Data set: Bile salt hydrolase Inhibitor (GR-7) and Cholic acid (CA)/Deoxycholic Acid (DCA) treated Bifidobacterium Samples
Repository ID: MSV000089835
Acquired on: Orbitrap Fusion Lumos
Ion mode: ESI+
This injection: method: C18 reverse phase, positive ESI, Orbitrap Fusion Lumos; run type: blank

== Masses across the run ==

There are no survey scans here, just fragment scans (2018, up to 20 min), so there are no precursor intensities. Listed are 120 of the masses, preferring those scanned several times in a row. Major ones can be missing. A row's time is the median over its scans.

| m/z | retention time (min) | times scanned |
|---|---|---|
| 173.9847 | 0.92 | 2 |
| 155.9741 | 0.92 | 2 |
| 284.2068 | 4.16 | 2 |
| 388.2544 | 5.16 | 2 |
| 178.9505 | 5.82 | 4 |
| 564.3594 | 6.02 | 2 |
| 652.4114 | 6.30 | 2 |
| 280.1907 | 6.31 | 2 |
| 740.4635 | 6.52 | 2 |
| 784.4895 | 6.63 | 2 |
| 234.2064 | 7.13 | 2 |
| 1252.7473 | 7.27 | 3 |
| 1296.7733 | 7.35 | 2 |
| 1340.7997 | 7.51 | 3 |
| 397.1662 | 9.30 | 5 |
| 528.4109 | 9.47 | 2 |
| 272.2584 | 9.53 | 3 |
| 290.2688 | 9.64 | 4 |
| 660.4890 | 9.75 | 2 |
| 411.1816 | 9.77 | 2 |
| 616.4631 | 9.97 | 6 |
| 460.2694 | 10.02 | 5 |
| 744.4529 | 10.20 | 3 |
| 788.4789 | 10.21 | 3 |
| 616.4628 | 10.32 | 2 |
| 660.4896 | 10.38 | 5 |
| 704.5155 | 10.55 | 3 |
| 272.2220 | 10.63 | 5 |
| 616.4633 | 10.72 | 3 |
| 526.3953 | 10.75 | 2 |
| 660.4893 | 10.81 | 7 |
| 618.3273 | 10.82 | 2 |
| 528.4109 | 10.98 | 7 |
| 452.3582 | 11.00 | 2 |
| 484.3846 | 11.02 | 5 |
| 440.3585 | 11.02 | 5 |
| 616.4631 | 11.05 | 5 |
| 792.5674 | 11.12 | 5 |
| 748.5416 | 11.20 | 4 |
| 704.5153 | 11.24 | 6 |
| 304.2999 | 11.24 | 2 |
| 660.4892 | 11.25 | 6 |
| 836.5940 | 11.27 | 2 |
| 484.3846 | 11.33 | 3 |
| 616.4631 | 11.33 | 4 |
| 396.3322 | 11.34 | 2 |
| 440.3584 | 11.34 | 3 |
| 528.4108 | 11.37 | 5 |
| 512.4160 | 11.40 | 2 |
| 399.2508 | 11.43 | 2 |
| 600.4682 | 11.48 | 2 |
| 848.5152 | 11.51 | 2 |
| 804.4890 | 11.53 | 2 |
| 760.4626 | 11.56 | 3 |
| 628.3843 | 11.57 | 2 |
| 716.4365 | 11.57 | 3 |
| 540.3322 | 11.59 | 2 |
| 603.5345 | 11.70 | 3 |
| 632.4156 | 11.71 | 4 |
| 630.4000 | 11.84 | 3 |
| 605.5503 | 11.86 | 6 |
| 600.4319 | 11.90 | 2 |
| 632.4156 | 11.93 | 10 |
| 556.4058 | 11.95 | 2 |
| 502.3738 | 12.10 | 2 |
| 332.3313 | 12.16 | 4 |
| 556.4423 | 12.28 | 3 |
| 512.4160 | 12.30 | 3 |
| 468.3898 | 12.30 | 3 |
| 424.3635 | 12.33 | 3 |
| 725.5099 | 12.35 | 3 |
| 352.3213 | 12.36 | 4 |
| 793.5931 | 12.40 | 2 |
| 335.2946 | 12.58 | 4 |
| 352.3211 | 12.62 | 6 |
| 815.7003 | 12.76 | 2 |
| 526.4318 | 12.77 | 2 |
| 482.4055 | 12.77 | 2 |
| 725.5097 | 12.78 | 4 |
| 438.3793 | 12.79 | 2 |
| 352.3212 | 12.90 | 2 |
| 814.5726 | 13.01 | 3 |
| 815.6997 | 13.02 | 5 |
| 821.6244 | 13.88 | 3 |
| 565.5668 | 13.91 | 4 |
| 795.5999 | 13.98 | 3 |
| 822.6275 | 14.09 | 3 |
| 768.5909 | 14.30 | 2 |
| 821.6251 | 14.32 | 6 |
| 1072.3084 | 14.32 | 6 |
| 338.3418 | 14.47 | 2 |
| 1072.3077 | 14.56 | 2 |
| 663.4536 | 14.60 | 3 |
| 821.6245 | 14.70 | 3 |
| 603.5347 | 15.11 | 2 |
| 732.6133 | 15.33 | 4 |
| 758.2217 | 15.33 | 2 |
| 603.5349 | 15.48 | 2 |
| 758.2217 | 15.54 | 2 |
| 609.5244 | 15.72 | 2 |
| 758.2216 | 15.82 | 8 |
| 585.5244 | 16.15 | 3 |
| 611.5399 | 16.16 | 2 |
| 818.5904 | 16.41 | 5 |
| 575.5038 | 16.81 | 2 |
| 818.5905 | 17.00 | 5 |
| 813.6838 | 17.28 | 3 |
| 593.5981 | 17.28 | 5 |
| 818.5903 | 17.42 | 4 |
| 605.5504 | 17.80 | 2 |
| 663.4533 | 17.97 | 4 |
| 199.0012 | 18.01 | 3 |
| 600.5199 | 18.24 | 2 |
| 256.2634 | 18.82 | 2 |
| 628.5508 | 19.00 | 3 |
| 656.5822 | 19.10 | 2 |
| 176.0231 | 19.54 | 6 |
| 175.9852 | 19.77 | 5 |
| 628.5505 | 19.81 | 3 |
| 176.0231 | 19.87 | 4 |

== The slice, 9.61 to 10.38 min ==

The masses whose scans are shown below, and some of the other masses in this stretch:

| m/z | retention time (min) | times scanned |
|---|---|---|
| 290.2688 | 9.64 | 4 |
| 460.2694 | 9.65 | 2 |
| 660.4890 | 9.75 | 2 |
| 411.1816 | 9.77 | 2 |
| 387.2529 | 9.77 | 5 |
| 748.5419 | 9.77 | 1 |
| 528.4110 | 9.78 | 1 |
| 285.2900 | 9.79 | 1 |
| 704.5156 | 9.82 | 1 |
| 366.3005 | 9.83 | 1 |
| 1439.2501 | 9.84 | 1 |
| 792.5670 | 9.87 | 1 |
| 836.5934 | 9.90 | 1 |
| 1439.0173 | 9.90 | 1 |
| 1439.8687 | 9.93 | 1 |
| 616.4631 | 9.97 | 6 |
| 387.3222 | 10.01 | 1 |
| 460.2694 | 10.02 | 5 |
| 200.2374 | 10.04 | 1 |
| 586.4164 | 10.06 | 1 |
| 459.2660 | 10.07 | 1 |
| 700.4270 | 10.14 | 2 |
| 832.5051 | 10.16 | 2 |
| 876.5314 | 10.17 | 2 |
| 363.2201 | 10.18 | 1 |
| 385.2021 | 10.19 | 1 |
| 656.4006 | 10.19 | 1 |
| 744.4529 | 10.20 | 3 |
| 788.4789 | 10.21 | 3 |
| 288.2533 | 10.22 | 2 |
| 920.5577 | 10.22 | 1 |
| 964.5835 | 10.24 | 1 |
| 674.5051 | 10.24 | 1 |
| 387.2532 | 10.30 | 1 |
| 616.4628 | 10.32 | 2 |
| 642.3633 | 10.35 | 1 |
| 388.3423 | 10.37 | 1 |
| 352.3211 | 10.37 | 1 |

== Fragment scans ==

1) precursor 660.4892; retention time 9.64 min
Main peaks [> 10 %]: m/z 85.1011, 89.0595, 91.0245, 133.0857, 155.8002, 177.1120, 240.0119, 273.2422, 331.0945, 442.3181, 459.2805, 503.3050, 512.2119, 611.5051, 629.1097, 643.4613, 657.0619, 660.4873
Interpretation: Ion C32H70NO12+, likely [M+NH4]+ of C32H66O12; structure open. Confidence 0.93. Class: Organooxygen compounds.
Assigned peaks: 85.1011: C6H13+; 89.0595: C4H9O2+; 133.0857: C6H13O3+; 177.1120: C8H17O4+; 273.2422: C16H33O3+; 459.2805: C20H43O11+; 503.3050: C22H47O12+; 643.4613: C32H67O12+ loss of NH3; 660.4873: precursor
Chance of each structure for C32H66O12 [M+NH4]+: CCCCCCCCCCOCCOCCOCCOCCOCCOCCOCCOCCOCCOCCOCCO 0.44; not listed 0.56

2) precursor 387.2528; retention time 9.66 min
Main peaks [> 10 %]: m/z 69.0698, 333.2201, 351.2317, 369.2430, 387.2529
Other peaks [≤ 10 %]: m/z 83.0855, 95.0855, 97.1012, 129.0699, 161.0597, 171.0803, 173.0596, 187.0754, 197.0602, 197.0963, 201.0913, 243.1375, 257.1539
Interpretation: The ion is C24H35O4+. Confidence 0.98.
Assigned peaks: 69.0698: C5H9+; 83.0855: C6H11+; 95.0855: C7H11+; 97.1012: C7H13+; 129.0699: C10H9+; 161.0597: C10H9O2+; 171.0803: C12H11O+; 173.0596: C11H9O2+; 187.0754: C12H11O2+; 197.0602: C13H9O2+; 197.0963: C14H13O+; 201.0913: C13H13O2+; 243.1375: C16H19O2+; 257.1539: C17H21O2+; 333.2201: C24H29O+ loss of 3 H2O; 351.2317: C24H31O2+ loss of 2 H2O; 369.2430: C24H33O3+ loss of H2O; 387.2529: precursor

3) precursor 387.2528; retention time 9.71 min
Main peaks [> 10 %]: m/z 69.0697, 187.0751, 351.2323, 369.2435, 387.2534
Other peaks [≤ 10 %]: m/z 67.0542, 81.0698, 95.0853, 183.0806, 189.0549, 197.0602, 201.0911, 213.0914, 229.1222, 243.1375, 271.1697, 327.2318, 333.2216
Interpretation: The ion is C24H35O4+. Confidence 0.97.
Assigned peaks: 67.0542: C5H7+; 69.0697: C5H9+; 81.0698: C6H9+; 95.0853: C7H11+; 183.0806: C13H11O+; 187.0751: C12H11O2+; 189.0549: C11H9O3+; 197.0602: C13H9O2+; 201.0911: C13H13O2+; 213.0914: C14H13O2+; 229.1222: C15H17O2+; 243.1375: C16H19O2+; 271.1697: C18H23O2+; 327.2318: C22H31O2+ loss of C2H4O2; 333.2216: C24H29O+ loss of 3 H2O; 351.2323: C24H31O2+ loss of 2 H2O; 387.2534: precursor

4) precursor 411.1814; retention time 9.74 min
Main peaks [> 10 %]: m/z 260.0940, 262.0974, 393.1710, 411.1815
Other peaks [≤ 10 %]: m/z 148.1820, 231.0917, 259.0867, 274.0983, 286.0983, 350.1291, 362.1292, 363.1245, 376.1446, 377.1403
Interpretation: The ion is C25H23N4O2+. Confidence 0.99.
Assigned peaks: 231.0917: C16H11N2+; 259.0867: C17H11N2O+; 260.0940: C17H12N2O+•; 262.0974: C16H12N3O+; 350.1291: C23H16N3O+ loss of C2H7NO; 362.1292: C24H16N3O+; 363.1245: C23H15N4O+; 376.1446: C25H18N3O+ loss of H2O + NH3; 377.1403: C24H17N4O+; 393.1710: C25H21N4O+ loss of H2O; 411.1815: precursor

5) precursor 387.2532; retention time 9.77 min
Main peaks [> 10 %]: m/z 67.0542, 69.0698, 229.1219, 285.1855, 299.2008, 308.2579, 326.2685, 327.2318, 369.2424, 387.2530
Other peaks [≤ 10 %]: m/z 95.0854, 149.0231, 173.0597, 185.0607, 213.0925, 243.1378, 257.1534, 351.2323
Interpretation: Best ion formula, uncertain: C24H35O4+. Confidence 0.59.
Assigned peaks: 67.0542: C5H7+; 69.0698: C5H9+; 95.0854: C7H11+; 149.0231: C8H5O3+; 173.0597: C11H9O2+; 229.1219: C15H17O2+; 243.1378: C16H19O2+; 257.1534: C17H21O2+; 285.1855: C19H25O2+; 299.2008: C20H27O2+ loss of C4H8O2; 327.2318: C22H31O2+ loss of C2H4O2; 351.2323: C24H31O2+ loss of 2 H2O; 369.2424: C24H33O3+ loss of H2O; 387.2530: precursor

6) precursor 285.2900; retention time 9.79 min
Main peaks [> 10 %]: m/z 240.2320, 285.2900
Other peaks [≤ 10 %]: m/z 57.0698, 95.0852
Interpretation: [M+H]+ of C17H36N2O; a weak lead is N-[3-(Dimethylamino)propyl]dodecanamide, CCCCCCCCCCCC(=O)NCCCN(C)C or something close to it. Confidence 0.65.
Assigned peaks: 57.0698: C4H9+; 95.0852: C7H11+; 240.2320: C15H30NO+ loss of C2H7N; 285.2900: precursor

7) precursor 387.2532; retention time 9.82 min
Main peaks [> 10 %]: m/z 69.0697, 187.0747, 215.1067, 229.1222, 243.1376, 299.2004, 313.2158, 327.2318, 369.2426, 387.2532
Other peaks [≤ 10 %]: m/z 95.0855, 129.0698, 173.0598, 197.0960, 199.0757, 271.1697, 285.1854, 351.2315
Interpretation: Best ion formula, uncertain: C24H35O4+. Confidence 0.86.
Assigned peaks: 69.0697: C5H9+; 95.0855: C7H11+; 129.0698: C10H9+; 173.0598: C11H9O2+; 187.0747: C12H11O2+; 197.0960: C14H13O+; 199.0757: C13H11O2+; 215.1067: C14H15O2+; 229.1222: C15H17O2+; 243.1376: C16H19O2+; 271.1697: C18H23O2+; 285.1854: C19H25O2+; 299.2004: C20H27O2+ loss of C4H8O2; 313.2158: C21H29O2+ loss of C3H6O2; 327.2318: C22H31O2+ loss of C2H4O2; 351.2315: C24H31O2+ loss of 2 H2O; 369.2426: C24H33O3+ loss of H2O; 387.2532: precursor

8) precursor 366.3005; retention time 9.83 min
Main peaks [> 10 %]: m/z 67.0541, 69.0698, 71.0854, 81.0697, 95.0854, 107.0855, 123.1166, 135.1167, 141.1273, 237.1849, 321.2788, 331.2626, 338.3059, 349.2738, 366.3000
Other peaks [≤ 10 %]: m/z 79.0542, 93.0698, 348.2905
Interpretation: Ion C22H40NO3+, likely [M+H]+ of C22H39NO3; structure open. Confidence 0.84.
Assigned peaks: 67.0541: C5H7+; 69.0698: C5H9+; 71.0854: C5H11+; 79.0542: C6H7+; 81.0697: C6H9+; 93.0698: C7H9+; 95.0854: C7H11+; 107.0855: C8H11+; 123.1166: C9H15+; 135.1167: C10H15+; 141.1273: C9H17O+; 237.1849: C15H25O2+; 321.2788: C21H37O2+ loss of CH3NO; 331.2626: C22H35O2+ loss of H2O + NH3; 338.3059: C21H40NO2+ loss of CO; 348.2905: C22H38NO2+ loss of H2O; 349.2738: C22H37O3+ loss of NH3; 366.3000: precursor

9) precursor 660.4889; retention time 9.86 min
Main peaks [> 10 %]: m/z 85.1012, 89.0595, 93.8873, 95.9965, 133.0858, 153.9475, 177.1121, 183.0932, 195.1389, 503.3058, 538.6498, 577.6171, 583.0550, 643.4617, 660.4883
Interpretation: Ion C32H70NO12+, likely [M+NH4]+ of C32H66O12; structure open. Confidence 0.94. Class: Organooxygen compounds.
Assigned peaks: 85.1012: C6H13+; 89.0595: C4H9O2+; 133.0858: C6H13O3+; 177.1121: C8H17O4+; 503.3058: C22H47O12+; 643.4617: C32H67O12+ loss of NH3; 660.4883: precursor
Chance of each structure for C32H66O12 [M+NH4]+: CCCCCCCCCCOCCOCCOCCOCCOCCOCCOCCOCCOCCOCCOCCO 0.44; not listed 0.56

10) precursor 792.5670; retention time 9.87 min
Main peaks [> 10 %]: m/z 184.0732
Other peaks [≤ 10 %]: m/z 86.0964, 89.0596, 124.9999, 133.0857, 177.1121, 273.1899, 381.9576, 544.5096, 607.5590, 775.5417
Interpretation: Low-mass fragments fit 133.0857 C6H13O3+, 89.0596 C4H9O2+, 86.0964 C5H12N+.

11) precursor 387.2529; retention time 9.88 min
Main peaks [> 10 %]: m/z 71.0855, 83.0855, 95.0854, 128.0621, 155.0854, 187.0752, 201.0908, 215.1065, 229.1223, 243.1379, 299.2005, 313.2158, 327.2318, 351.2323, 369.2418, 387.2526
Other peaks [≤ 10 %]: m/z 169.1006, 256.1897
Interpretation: The ion is C24H35O4+. Confidence 0.98.
Assigned peaks: 71.0855: C5H11+; 83.0855: C6H11+; 95.0854: C7H11+; 128.0621: C10H8+•; 155.0854: C12H11+; 169.1006: C13H13+; 187.0752: C12H11O2+; 201.0908: C13H13O2+; 215.1065: C14H15O2+; 229.1223: C15H17O2+; 243.1379: C16H19O2+; 299.2005: C20H27O2+ loss of C4H8O2; 313.2158: C21H29O2+ loss of C3H6O2; 327.2318: C22H31O2+ loss of C2H4O2; 351.2323: C24H31O2+ loss of 2 H2O; 369.2418: C24H33O3+ loss of H2O; 387.2526: precursor

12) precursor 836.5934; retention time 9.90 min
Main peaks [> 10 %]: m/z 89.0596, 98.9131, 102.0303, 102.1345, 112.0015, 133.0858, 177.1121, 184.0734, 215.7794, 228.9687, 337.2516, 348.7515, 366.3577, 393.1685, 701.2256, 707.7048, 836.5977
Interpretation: Low-mass fragments fit 133.0858 C6H13O3+, 89.0596 C4H9O2+.

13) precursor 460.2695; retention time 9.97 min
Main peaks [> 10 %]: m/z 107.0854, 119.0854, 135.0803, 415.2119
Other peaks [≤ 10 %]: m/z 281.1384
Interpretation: Formula only (level 4): ion C26H38NO6+; adduct uncertain.
Assigned peaks: 107.0854: C8H11+; 119.0854: C9H11+; 135.0803: C9H11O+; 281.1384: C15H21O5+; 415.2119: C24H31O6+ loss of C2H7N

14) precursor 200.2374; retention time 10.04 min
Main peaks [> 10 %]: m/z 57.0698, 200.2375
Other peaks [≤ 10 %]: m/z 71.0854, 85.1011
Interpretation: The ion is C13H30N+. Confidence 1.00. Class: Organonitrogen compounds.
Assigned peaks: 57.0698: C4H9+; 71.0854: C5H11+; 85.1011: C6H13+; 200.2375: precursor

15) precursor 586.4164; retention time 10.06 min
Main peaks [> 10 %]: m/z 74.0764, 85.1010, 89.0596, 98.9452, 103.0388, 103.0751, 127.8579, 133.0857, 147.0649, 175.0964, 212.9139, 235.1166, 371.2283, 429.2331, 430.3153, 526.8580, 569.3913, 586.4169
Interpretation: Best ion formula, uncertain: C28H60NO11+. This spectrum alone may not be enough to confirm it. Confidence 0.80.
Assigned peaks: 85.1010: C6H13+; 89.0596: C4H9O2+; 103.0388: C4H7O3+; 103.0751: C5H11O2+; 133.0857: C6H13O3+; 147.0649: C6H11O4+; 175.0964: C8H15O4+; 235.1166: C10H19O6+; 371.2283: C16H35O9+; 429.2331: C18H37O11+; 586.4169: precursor

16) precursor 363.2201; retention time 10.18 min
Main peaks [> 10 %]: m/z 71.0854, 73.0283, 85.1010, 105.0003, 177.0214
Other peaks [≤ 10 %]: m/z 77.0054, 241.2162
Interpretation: Best ion formula, uncertain: C18H35O5S+. Confidence 0.80.
Assigned peaks: 71.0854: C5H11+; 73.0283: C3H5O2+; 77.0054: C2H5OS+; 85.1010: C6H13+; 105.0003: C3H5O2S+; 177.0214: C6H9O4S+; 241.2162: C15H29O2+
Chance of each structure for C18H34O5S [M+H]+: CCCCCCCCCCCCOC(=O)CCS(=O)CCC(=O)O (in silico) 0.17; not listed 0.83

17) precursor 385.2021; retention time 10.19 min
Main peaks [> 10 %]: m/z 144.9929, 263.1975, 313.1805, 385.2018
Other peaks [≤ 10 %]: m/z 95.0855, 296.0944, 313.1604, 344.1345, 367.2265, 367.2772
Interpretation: Best ion formula, uncertain: C18H34NaO5S+. Confidence 0.71.
Assigned peaks: 95.0855: C7H11+; 144.9929: C3H6NaO3S+; 263.1975: C15H28NaO2+; 313.1805: C15H30NaO3S+ loss of C3H4O2; 385.2018: precursor
Chance of each structure for C18H34O5S [M+Na]+: CCCCCCCCCCCCOC(=O)CCS(=O)CCC(=O)O (in silico) 0.13; not listed 0.87

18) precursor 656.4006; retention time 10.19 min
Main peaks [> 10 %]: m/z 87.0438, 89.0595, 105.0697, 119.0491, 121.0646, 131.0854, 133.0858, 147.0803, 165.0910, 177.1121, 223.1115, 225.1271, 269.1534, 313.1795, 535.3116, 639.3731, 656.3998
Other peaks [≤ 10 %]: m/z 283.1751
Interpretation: Ion C34H58NO11+, likely [M+NH4]+ of C34H54O11; structure open. Confidence 0.96.
Assigned peaks: 87.0438: C4H7O2+; 89.0595: C4H9O2+; 105.0697: C8H9+; 119.0491: C8H7O+; 121.0646: C8H9O+; 131.0854: C10H11+; 133.0858: C6H13O3+; 147.0803: C10H11O+; 165.0910: C10H13O2+; 177.1121: C8H17O4+; 223.1115: C16H15O+; 225.1271: C16H17O+; 269.1534: C18H21O2+; 283.1751: C12H27O7+; 313.1795: C20H25O3+; 535.3116: C26H47O11+; 639.3731: C34H55O11+ loss of NH3; 656.3998: precursor
Chance of each structure for C34H54O11 [M+NH4]+: CC(c1ccccc1)c1ccc(OCCOCCOCCOCCOCCOCCOCCOCCOCCOCCO)cc1 (in silico) 0.08; CC(c1ccccc1)c1ccccc1OCCOCCOCCOCCOCCOCCOCCOCCOCCOCCO (in silico) 0.03; not listed 0.89

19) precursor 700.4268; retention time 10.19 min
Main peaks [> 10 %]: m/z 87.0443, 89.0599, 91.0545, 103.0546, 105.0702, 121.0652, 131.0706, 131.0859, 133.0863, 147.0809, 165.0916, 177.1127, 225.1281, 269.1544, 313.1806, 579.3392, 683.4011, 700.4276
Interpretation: Ion C36H62NO12+, likely [M+NH4]+ of C36H58O12; structure open. Confidence 0.95.
Assigned peaks: 87.0443: C4H7O2+; 89.0599: C4H9O2+; 91.0545: C7H7+; 103.0546: C8H7+; 105.0702: C8H9+; 121.0652: C8H9O+; 131.0706: C6H11O3+; 131.0859: C10H11+; 133.0863: C6H13O3+; 147.0809: C10H11O+; 165.0916: C10H13O2+; 177.1127: C8H17O4+; 225.1281: C16H17O+; 269.1544: C18H21O2+; 313.1806: C20H25O3+; 579.3392: C31H49NO9+•; 683.4011: C36H59O12+ loss of NH3; 700.4276: precursor

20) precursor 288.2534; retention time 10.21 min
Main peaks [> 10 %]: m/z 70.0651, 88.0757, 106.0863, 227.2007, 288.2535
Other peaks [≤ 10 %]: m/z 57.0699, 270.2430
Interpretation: Putatively Lauryl diethanolamide (C16H33NO3, [M+H]+): CCCCCCCCCCCC(=O)N(CCO)CCO Branching and double-bond position are not determined by this spectrum. (Fatty Acyls).
Assigned peaks: 57.0699: C4H9+; 70.0651: C4H8N+; 88.0757: C4H10NO+; 106.0863: C4H12NO2+; 227.2007: C14H27O2+ loss of C2H7NO; 270.2430: C16H32NO2+ loss of H2O; 288.2535: precursor

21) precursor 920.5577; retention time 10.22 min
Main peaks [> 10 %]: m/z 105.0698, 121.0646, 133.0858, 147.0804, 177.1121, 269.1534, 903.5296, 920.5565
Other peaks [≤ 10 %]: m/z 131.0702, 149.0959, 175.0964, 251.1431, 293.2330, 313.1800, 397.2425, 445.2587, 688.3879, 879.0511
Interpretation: Best ion formula, uncertain: C46H82NO17+. Confidence 0.66.
Assigned peaks: 105.0698: C8H9+; 121.0646: C8H9O+; 131.0702: C6H11O3+; 133.0858: C6H13O3+; 147.0804: C10H11O+; 149.0959: C10H13O+; 175.0964: C8H15O4+; 177.1121: C8H17O4+; 251.1431: C18H19O+; 269.1534: C18H21O2+; 293.2330: C15H33O5+; 313.1800: C20H25O3+; 397.2425: C18H37O9+; 445.2587: C26H37O6+; 688.3879: C34H58NO13+; 903.5296: C46H79O17+ loss of NH3; 920.5565: precursor

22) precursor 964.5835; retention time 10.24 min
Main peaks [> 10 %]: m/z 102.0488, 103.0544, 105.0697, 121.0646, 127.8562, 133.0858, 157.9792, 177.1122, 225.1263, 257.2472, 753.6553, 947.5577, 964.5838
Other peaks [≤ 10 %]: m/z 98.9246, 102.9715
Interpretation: Precursor loses NH3 to 947.5577. Low-mass fragments fit 133.0858 C6H13O3+, 121.0646 C8H9O+, 105.0697 C8H9+, 103.0544 C8H7+.

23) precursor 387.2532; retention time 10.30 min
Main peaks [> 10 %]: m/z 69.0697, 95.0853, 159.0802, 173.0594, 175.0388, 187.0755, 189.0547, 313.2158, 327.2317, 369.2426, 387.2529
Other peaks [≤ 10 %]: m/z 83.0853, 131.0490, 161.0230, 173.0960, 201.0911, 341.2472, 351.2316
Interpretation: The ion is C24H35O4+. Confidence 0.98.
Assigned peaks: 69.0697: C5H9+; 83.0853: C6H11+; 95.0853: C7H11+; 131.0490: C9H7O+; 159.0802: C11H11O+; 161.0230: C9H5O3+; 173.0594: C11H9O2+; 173.0960: C12H13O+; 175.0388: C10H7O3+; 187.0755: C12H11O2+; 189.0547: C11H9O3+; 201.0911: C13H13O2+; 313.2158: C21H29O2+ loss of C3H6O2; 327.2317: C22H31O2+ loss of C2H4O2; 341.2472: C23H33O2+ loss of CH2O2; 351.2316: C24H31O2+ loss of 2 H2O; 369.2426: C24H33O3+ loss of H2O; 387.2529: precursor

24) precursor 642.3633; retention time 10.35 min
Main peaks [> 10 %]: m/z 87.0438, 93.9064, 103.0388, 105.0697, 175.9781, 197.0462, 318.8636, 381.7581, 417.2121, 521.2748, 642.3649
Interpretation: Low-mass fragments fit 105.0697 C8H9+, 103.0388 C4H7O3+, 87.0438 C4H7O2+.

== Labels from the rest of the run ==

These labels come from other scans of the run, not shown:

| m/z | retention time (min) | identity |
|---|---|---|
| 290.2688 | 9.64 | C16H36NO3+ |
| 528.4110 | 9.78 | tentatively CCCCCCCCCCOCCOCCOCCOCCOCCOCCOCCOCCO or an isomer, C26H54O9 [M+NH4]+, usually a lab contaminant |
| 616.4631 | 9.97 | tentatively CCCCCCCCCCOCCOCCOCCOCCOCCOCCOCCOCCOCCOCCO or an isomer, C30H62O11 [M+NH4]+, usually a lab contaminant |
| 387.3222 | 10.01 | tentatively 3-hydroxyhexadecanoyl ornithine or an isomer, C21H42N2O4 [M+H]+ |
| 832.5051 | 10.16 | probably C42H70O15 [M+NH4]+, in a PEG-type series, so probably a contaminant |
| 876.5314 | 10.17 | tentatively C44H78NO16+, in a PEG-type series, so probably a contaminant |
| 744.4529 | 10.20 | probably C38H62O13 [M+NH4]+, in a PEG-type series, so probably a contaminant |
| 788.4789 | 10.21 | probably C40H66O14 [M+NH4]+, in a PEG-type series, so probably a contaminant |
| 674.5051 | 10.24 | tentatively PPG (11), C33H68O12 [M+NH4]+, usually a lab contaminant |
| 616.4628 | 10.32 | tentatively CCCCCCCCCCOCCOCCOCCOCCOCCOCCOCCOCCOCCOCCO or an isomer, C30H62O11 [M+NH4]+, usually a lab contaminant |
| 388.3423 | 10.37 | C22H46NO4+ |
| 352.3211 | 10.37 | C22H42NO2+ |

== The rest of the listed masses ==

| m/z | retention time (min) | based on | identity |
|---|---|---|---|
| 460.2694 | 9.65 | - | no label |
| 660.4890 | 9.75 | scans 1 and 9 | probably C32H66O12 [M+NH4]+, in a PEG-type series, so probably a contaminant |
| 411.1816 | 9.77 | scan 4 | C25H23N4O2+ |
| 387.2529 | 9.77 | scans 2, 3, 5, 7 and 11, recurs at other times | C24H35O4+ (perhaps background, or a peak's tail) |
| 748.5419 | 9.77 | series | likely a PEG-type polymer or detergent, in a series 44.026 Da apart in neutral mass |
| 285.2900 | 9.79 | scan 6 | tentatively N-[3-(Dimethylamino)propyl]dodecanamide or an isomer, C17H36N2O [M+H]+, usually a lab contaminant |
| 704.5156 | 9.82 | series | likely a PEG-type polymer or detergent, in a series 44.026 Da apart in neutral mass |
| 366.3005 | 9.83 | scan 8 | probably C22H39NO3 [M+H]+ |
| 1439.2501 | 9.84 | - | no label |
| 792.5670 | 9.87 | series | likely a PEG-type polymer or detergent, in a series 44.026 Da apart in neutral mass |
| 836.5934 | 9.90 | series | likely a PEG-type polymer or detergent, in a series 44.026 Da apart in neutral mass |
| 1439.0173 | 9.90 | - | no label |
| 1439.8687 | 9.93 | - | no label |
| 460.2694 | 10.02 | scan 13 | C26H38NO6+ |
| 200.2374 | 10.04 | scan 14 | C13H30N+ |
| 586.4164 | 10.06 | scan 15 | tentatively C28H60NO11+ |
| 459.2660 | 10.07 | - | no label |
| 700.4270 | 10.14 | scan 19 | probably C36H58O12 [M+NH4]+, in a PEG-type series, so probably a contaminant |
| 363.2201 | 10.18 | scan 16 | tentatively C18H35O5S+ |
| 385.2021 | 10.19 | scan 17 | tentatively C18H34NaO5S+ |
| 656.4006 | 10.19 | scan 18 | probably C34H54O11 [M+NH4]+, in a PEG-type series, so probably a contaminant |
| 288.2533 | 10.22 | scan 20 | putatively Lauryl diethanolamide or an isomer, C16H33NO3 [M+H]+, usually a lab contaminant |
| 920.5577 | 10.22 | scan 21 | tentatively C46H82NO17+, in a PEG-type series, so probably a contaminant |
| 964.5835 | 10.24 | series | likely a PEG-type polymer or detergent, in a series 44.026 Da apart in neutral mass |
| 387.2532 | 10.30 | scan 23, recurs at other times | C24H35O4+ (perhaps background, or a peak's tail) |
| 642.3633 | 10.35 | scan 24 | no label |